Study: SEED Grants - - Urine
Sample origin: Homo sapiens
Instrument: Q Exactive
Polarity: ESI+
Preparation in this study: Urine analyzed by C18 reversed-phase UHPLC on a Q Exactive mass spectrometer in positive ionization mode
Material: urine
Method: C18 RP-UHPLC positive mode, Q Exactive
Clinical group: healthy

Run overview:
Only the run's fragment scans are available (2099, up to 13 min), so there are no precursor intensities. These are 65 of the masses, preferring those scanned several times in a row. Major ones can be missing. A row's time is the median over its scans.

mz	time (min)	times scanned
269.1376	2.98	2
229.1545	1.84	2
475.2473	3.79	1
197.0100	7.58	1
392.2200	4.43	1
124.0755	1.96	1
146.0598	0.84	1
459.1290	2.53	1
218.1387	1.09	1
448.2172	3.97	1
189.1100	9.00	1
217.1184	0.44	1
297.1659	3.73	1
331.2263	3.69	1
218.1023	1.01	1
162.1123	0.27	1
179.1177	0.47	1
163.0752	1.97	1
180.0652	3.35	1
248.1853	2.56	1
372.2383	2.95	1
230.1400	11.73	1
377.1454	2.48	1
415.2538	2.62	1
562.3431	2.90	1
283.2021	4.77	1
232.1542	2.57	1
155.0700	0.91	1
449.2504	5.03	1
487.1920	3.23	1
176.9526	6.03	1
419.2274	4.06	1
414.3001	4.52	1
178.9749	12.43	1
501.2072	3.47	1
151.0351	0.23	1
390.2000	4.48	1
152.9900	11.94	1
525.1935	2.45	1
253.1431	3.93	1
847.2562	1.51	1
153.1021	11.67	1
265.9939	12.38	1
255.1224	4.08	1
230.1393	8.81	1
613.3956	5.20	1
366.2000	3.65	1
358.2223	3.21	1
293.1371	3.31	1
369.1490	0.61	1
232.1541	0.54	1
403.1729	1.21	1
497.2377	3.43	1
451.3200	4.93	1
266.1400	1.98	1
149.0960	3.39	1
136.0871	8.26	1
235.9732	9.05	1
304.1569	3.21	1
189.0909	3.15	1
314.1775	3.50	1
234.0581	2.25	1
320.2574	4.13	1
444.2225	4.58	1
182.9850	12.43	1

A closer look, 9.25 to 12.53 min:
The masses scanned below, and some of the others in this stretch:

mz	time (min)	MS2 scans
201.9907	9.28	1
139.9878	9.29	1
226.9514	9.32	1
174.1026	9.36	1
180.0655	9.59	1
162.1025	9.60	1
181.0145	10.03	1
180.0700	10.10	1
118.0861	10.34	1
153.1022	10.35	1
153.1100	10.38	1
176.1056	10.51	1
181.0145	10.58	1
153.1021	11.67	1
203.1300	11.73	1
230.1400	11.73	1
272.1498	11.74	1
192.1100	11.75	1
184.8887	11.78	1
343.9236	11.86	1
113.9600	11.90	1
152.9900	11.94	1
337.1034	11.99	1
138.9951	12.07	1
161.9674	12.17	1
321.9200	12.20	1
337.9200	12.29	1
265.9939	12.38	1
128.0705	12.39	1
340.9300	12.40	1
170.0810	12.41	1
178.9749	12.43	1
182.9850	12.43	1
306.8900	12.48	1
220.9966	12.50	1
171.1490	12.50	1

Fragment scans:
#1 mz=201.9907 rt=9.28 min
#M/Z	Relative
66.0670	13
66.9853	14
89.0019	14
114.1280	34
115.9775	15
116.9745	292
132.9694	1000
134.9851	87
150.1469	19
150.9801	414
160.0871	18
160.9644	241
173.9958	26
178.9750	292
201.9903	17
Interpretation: Reads as inorganic or metal-containing ion. (p = 0.80)

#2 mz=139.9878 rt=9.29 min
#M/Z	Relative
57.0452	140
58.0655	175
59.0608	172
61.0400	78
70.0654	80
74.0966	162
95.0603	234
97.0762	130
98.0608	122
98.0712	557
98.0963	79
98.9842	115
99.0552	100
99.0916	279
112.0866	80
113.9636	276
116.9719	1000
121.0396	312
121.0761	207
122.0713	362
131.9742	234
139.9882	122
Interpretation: No formula scored well. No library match.

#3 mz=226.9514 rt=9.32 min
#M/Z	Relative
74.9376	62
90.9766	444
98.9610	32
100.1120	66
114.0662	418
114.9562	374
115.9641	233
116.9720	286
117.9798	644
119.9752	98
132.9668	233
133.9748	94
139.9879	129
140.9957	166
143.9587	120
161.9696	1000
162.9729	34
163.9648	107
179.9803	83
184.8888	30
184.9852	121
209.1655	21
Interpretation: Reads as salt cluster ion. (p = 0.80)

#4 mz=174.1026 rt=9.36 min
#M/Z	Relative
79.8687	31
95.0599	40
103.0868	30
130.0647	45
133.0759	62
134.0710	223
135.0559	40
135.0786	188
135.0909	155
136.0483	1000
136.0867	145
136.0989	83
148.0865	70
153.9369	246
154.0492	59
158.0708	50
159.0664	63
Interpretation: Tentative composition C10H12N3+. The call may need more than this one scan. Some main peaks are unassigned, so the spectrum may be mixed.

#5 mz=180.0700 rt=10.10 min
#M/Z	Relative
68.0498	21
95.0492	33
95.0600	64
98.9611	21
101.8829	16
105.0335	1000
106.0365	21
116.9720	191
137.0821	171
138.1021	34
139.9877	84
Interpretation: No formula scored well. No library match.

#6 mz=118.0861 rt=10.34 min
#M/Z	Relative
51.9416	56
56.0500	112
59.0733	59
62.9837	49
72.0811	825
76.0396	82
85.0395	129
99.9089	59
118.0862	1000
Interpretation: Ion formula C5H12NO2+; adduct and structure open. (p = 1.00). Likely class: Carboxylic acids and derivatives.
Peak assignments: 56.0500 C3H6N+ loss of C2H6O2; 72.0811 C4H10N+ loss of CH2O2; 76.0396 C2H6NO2+ loss of C3H6; 118.0862 precursor

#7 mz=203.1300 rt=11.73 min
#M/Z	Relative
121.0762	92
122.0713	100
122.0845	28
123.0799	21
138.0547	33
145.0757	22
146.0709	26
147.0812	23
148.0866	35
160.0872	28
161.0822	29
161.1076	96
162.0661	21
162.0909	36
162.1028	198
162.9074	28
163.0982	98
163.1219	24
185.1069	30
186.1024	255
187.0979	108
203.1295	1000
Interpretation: Ion formula C11H15N4+; adduct and structure open. (p = 0.93).
Peak assignments: 121.0762 C7H9N2+ loss of C4H6N2; 122.0713 C6H8N3+ loss of C5H7N; 122.0845 C7H10N2+•; 145.0757 C9H9N2+ loss of C2H6N2; 146.0709 C8H8N3+ loss of C3H7N; 148.0866 C8H10N3+ loss of C3H5N; 160.0872 C9H10N3+ loss of C2H5N; 161.0822 C8H9N4+ loss of C3H6; 161.1076 C10H13N2+ loss of CH2N2; 162.0909 C8H10N4+•; 162.1028 C9H12N3+ loss of C2H3N; 163.0982 C8H11N4+ loss of C3H4; 163.1219 C10H15N2+ loss of CN2; 186.1024 C11H12N3+ loss of NH3; 187.0979 C10H11N4+ loss of CH4; 203.1295 precursor

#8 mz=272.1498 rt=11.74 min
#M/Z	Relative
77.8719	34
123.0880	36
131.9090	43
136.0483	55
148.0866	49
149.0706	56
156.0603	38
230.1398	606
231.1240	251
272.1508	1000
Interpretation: Ion formula C14H18N5O+; adduct and structure open. This ion alone may not settle the call. (p = 0.93).
Peak assignments: 148.0866 C8H10N3+ loss of C6H8N2O; 149.0706 C8H9N2O+ loss of C6H9N3; 230.1398 C12H16N5+ loss of C2H2O; 231.1240 C12H15N4O+ loss of C2H3N; 272.1508 precursor

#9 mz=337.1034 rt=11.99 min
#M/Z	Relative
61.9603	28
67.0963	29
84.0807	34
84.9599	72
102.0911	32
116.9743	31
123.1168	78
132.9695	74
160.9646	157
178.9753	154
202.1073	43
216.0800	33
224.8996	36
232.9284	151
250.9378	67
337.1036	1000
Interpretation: Small ions: 123.1168 C9H15+, 102.0911 C5H12NO+, 84.0807 C5H10N+. Possible markers: 84.0807 (lysine or pipecolate immonium). No formula scored well. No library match.

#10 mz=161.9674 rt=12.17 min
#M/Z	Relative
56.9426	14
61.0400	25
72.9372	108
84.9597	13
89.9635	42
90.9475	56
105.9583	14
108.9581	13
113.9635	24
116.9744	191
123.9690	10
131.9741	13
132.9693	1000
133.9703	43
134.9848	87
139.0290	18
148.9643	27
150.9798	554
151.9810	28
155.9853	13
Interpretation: Reads as inorganic or metal-containing ion. (p = 0.80)

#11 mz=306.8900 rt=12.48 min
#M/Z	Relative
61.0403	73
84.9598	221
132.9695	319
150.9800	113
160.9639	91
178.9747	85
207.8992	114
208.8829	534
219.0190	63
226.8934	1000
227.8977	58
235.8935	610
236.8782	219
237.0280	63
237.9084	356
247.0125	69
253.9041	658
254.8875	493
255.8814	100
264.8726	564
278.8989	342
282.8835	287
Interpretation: Reads as inorganic or metal-containing ion. (p = 0.80)

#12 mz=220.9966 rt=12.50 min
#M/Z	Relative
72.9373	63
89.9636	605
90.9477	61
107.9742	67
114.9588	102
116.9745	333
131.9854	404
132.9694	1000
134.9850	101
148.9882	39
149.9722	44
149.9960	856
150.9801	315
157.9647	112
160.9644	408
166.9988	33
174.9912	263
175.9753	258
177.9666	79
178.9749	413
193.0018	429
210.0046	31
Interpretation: Reads as inorganic or metal-containing ion. (p = 0.80)

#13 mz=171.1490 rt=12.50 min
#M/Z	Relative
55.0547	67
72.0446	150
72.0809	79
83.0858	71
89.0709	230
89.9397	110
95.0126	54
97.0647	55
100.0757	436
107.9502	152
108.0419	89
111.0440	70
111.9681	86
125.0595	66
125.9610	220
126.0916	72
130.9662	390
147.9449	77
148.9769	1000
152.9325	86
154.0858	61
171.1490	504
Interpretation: Tentative composition C9H19N2O+. Some main peaks are unassigned, so the spectrum may be mixed.

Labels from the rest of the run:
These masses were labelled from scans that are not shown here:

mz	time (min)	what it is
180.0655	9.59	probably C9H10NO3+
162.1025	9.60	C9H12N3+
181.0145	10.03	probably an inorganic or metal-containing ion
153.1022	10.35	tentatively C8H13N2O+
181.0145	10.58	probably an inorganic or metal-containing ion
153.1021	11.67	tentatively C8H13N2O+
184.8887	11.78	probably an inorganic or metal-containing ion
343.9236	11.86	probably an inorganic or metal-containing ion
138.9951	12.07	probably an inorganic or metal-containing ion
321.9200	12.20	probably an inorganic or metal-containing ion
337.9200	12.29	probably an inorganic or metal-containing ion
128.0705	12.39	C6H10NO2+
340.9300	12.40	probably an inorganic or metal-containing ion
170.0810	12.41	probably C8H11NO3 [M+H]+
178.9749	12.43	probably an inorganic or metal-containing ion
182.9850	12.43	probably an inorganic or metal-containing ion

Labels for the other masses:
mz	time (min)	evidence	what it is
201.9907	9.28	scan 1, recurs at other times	probably an inorganic or metal-containing ion (perhaps background, or a peak's tail)
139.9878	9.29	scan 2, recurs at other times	unlabelled (perhaps background, or a peak's tail)
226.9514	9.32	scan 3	probably a salt cluster ion
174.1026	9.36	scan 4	tentatively C10H12N3+ (the spectrum may be mixed)
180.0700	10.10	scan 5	unlabelled
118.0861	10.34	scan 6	C5H12NO2+
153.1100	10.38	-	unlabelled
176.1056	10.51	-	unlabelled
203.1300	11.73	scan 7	C11H15N4+
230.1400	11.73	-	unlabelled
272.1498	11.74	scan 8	probably C14H18N5O+
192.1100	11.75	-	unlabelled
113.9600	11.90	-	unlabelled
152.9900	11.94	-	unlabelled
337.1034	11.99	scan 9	unlabelled
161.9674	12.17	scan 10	probably an inorganic or metal-containing ion
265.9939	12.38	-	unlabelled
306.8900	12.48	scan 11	probably an inorganic or metal-containing ion
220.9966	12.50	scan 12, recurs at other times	probably an inorganic or metal-containing ion (perhaps background, or a peak's tail)
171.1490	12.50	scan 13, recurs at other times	tentatively C9H19N2O+ (the spectrum may be mixed) (perhaps background, or a peak's tail)